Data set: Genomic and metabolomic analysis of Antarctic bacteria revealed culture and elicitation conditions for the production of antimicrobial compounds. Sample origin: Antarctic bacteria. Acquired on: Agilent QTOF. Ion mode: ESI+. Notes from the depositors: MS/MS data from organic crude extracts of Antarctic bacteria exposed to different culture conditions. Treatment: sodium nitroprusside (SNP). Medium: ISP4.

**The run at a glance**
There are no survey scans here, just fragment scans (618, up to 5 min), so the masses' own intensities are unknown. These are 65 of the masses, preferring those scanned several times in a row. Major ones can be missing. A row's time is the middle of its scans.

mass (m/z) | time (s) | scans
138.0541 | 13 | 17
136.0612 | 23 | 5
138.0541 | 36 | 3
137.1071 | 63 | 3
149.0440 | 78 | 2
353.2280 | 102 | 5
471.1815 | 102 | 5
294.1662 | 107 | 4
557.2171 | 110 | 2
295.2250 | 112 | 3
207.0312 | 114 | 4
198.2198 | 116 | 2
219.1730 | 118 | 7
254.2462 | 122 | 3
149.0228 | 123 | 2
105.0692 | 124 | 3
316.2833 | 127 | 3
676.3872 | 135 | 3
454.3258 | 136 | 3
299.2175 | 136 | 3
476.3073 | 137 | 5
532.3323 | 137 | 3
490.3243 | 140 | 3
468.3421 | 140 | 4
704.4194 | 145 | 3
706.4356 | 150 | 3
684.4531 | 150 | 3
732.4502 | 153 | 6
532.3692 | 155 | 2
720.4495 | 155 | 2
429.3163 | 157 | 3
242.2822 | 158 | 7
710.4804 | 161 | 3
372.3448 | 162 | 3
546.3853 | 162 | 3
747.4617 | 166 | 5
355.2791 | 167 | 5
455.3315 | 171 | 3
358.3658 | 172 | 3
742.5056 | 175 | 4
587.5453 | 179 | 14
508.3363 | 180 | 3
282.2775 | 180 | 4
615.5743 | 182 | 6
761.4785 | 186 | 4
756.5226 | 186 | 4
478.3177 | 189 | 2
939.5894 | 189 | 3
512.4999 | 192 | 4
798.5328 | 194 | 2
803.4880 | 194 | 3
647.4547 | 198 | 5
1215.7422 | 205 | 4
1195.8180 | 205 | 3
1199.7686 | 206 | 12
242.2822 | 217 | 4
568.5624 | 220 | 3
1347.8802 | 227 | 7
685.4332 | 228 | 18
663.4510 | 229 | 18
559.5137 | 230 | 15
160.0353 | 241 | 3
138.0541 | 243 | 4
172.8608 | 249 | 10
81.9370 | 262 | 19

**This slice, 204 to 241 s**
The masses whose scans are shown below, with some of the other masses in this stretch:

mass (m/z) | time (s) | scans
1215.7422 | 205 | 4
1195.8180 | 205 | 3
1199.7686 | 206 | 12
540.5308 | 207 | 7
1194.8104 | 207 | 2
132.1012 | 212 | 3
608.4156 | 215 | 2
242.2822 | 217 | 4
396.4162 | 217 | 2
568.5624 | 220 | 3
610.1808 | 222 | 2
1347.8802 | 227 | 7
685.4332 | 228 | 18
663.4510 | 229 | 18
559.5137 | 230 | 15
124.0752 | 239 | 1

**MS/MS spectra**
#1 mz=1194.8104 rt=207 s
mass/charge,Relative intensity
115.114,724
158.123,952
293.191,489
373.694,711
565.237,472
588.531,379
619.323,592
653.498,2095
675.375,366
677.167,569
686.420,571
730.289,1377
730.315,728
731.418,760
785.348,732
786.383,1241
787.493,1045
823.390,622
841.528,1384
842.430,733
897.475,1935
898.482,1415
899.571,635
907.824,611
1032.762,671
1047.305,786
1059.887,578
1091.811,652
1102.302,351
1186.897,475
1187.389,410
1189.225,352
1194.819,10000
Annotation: Tentative composition C73H112NO12+. Another ion of the same compound would help confirm this. (p = 0.71).
Peak formulas, by exact mass:
  m/z 1194.819 precursor
  m/z 1032.762 C67H102NO7+
  m/z 907.824 C64H107O2+
  m/z 897.475 C53H69O12+
  m/z 841.528 C52H73O9+
  m/z 786.383 C45H56NO11+
  m/z 785.348 C45H53O12+
  m/z 731.418 C44H59O9+
  m/z 730.315 C41H48NO11+
  m/z 730.289 C40H44NO12+
  m/z 675.375 C37H55O11+
  m/z 293.191 C21H25O+

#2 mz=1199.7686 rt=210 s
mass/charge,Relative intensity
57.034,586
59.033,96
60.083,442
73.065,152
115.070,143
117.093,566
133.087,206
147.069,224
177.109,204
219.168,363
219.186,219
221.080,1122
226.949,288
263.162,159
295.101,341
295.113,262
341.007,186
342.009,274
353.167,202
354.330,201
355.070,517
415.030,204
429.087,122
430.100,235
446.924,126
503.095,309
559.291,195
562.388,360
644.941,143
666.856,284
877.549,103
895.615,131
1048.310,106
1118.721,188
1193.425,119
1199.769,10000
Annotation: [M+Na]+ of C73H108O12, probably Antioxidant 1010, CC(C)(C)c1cc(CCC(=O)OCC(COC(=O)CCc2cc(C(C)(C)C)c(O)c(C(C)(C)C)c2)(COC(=O)CCc2cc(C(C)(C)C)c(O)c(C(C)(C)C)c2)COC(=O)CCc2cc(C(C)(C)C)c(O)c(C(C)(C)C)c2)cc(C(C)(C)C)c1O. (p = 0.86). Likely class: Carboxylic acids and derivatives. This scan alone may not settle the call.
Peak formulas, by exact mass:
  m/z 1199.769 precursor
  m/z 221.080 C12H13O4+
  m/z 73.065 C4H9O+
  m/z 57.034 C3H5O+
Structure candidates for C73H108O12 [M+Na]+, most likely first:
  Antioxidant 1010, CC(C)(C)c1cc(CCC(=O)OCC(COC(=O)CCc2cc(C(C)(C)C)c(O)c(C(C)(C)C)c2)(COC(=O)CCc2cc(C(C)(C)C)c(O)c(C(C)(C)C)c2)COC(=O)CCc2cc(C(C)(C)C)c(O)c(C(C)(C)C)c2)cc(C(C)(C)C)c1O, p=86%
  none of these, p=14%

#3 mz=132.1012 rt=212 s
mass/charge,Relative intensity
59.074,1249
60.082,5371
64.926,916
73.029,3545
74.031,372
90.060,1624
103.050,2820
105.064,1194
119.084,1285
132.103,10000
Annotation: Precursor loses C3H9N to 73.029. Small ions: 73.029 C3H5O2+, 60.082 C3H10N+.

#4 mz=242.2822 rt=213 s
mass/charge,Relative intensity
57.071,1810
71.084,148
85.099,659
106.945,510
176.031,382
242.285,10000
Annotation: Composition C16H36N+; not identified further. (p = 1.00). Likely class: Organonitrogen compounds.
Peak formulas, by exact mass:
  m/z 242.285 precursor
  m/z 71.084 C5H11+
  m/z 57.071 C4H9+

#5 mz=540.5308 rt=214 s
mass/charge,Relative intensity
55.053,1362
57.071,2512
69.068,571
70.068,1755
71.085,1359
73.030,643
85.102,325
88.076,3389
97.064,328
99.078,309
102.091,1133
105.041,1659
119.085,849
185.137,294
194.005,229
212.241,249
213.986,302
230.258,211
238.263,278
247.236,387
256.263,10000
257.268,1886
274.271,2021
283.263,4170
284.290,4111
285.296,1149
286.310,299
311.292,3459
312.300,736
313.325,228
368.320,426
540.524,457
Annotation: Composition C34H70NO3+; not identified further. (p = 0.99).
Peak formulas, by exact mass:
  m/z 311.292 C20H39O2+
  m/z 283.263 C18H35O2+
  m/z 274.271 C16H36NO2+
  m/z 256.263 C16H34NO+
  m/z 119.085 C9H11+
  m/z 102.091 C5H12NO+
  m/z 88.076 C4H10NO+
  m/z 71.085 C5H11+
  m/z 57.071 C4H9+
  m/z 55.053 C4H7+

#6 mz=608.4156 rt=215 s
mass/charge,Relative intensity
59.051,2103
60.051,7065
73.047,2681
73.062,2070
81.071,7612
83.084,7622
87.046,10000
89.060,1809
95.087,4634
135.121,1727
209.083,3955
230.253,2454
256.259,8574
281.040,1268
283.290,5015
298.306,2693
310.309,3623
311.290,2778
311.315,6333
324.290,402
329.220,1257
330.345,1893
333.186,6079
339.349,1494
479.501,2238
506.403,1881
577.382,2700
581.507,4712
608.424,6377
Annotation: Tentative composition C36H60NNaO3P+. Another ion of the same compound would help confirm this.

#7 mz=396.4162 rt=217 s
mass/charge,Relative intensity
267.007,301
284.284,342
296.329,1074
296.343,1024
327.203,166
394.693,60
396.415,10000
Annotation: C26H54NO+; most likely C26H53NO as [M+H]+. No structure assigned. This scan alone may not settle the call. (p = 0.80).
Peak formulas, by exact mass:
  m/z 396.415 precursor
  m/z 296.329 C20H42N+
Structure candidates for C26H53NO [M+H]+, most likely first:
  N,N-dibutyloctadecanamide, CCCCCCCCCCCCCCCCCC(=O)N(CCCC)CCCC, p=28%
  N,N-bis(2-methylpropyl)octadecanamide, CCCCCCCCCCCCCCCCCC(=O)N(CC(C)C)CC(C)C, p=6%
  none of these, p=66%

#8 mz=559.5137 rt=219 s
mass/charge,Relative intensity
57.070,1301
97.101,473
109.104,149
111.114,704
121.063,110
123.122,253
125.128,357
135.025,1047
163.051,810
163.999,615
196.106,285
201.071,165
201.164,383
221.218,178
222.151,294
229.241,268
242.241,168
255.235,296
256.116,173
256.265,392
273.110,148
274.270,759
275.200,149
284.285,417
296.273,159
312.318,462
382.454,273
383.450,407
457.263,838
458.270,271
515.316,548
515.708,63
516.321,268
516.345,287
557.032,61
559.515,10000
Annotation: Composition C34H68N2NaO2+; not identified further. Another ion of the same compound would help confirm this.

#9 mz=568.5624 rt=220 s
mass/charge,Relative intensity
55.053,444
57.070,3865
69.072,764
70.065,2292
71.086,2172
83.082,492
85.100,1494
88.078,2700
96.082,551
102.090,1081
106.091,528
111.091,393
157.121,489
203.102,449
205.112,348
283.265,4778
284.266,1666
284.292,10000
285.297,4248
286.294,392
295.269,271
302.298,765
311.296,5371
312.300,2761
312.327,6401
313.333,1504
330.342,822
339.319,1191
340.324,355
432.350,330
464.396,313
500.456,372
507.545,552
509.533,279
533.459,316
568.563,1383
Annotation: Tentative composition C36H74NO3+. (p = 0.61).
Peak formulas, by exact mass:
  m/z 568.563 precursor
  m/z 507.545 C35H71O+ (loss of CH3NO2)
  m/z 312.327 C20H42NO+
  m/z 311.296 C20H39O2+
  m/z 284.292 C18H38NO+
  m/z 283.265 C18H35O2+
  m/z 157.121 C9H17O2+
  m/z 102.090 C5H12NO+
  m/z 96.082 C6H10N+
  m/z 85.100 C6H13+
  m/z 71.086 C5H11+
  m/z 70.065 C4H8N+
  m/z 57.070 C4H9+
  m/z 55.053 C4H7+

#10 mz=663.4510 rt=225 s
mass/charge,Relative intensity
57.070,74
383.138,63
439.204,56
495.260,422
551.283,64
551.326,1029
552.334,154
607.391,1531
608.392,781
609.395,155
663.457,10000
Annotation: Tentative: Tris(2,4-di-tert-butylphenyl)phosphate (C42H63O4P, [M+H]+), CC(C)(C)c1ccc(OP(=O)(Oc2ccc(C(C)(C)C)cc2C(C)(C)C)Oc2ccc(C(C)(C)C)cc2C(C)(C)C)c(C(C)(C)C)c1, or a close isomer. Belongs to Organic acids and derivatives > Organic phosphoric acids and derivatives.
Peak formulas, by exact mass:
  m/z 663.457 precursor
  m/z 607.391 C38H56O4P+ (loss of C4H8)
  m/z 551.326 C34H48O4P+
  m/z 439.204 C26H32O4P+
  m/z 383.138 C22H24O4P+

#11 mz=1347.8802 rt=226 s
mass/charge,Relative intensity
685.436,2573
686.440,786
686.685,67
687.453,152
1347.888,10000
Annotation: Appears at about the same time as scan 10, and the two masses fit one molecule, C42H63O4P, as [M+H]+ there and [2M+Na]+ here. So this ion is probably C84H126NaO8P2+.

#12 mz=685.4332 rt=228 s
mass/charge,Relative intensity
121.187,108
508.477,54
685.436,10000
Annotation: Comes out with scan 10, and the two masses fit one molecule, C42H63O4P, as [M+H]+ there and [M+Na]+ here. That would make the ion C42H63NaO4P+.

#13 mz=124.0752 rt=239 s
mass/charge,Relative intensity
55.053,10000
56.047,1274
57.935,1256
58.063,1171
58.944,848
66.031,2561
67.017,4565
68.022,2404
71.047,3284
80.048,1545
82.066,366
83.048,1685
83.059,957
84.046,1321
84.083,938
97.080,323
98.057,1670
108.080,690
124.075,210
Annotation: C7H10NO+; most likely C7H9NO as [M+H]+. No structure assigned. (p = 0.92).
Peak formulas, by exact mass:
  m/z 124.075 precursor
  m/z 83.048 C5H7O+ (loss of C2H3N)
  m/z 80.048 C5H6N+ (loss of C2H4O)
  m/z 67.017 C4H3O+ (loss of C3H7N)
  m/z 58.063 C3H8N+ (loss of C4H2O)
  m/z 55.053 C4H7+ (loss of C3H3NO)

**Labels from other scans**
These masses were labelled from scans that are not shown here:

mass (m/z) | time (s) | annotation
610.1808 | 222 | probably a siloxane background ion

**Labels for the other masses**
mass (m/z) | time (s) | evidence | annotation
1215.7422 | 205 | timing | probably [M+K]+ of the molecule that gives 1199.7686 (likely Antioxidant 1010), usually a lab contaminant
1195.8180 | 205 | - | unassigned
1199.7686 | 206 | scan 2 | likely Antioxidant 1010, C73H108O12 [M+Na]+, usually a lab contaminant
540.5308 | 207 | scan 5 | C34H70NO3+
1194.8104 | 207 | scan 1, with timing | probably [M+NH4]+ of the molecule that gives 1199.7686 (likely Antioxidant 1010), usually a lab contaminant
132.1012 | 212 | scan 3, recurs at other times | unassigned (perhaps background, or a peak's tail)
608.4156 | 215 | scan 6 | tentatively C36H60NNaO3P+
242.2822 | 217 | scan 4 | C16H36N+
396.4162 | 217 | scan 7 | probably C26H53NO [M+H]+
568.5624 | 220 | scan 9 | tentatively C36H74NO3+
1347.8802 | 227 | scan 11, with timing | probably [2M+Na]+ of the molecule that gives 663.4510 (tentatively Tris(2,4-di-tert-butylphenyl)phosphate or an isomer), usually a lab contaminant
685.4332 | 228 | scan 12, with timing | probably [M+Na]+ of the molecule that gives 663.4510 (tentatively Tris(2,4-di-tert-butylphenyl)phosphate or an isomer), usually a lab contaminant
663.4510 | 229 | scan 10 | tentatively Tris(2,4-di-tert-butylphenyl)phosphate or an isomer, C42H63O4P [M+H]+, usually a lab contaminant
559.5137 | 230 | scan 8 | probably C34H68N2NaO2+
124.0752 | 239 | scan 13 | probably C7H9NO [M+H]+

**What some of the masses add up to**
- At 206 s, 3 masses probably come from one molecule, likely Antioxidant 1010 (C73H108O12), usually a lab contaminant: 1199.7686 [M+Na]+, 1194.8104 [M+NH4]+ and 1215.7422 [M+K]+.
- At 229 s, 3 masses probably come from one molecule, tentatively Tris(2,4-di-tert-butylphenyl)phosphate or an isomer (C42H63O4P), usually a lab contaminant: 663.4510 [M+H]+, 685.4332 [M+Na]+ and 1347.8802 [2M+Na]+.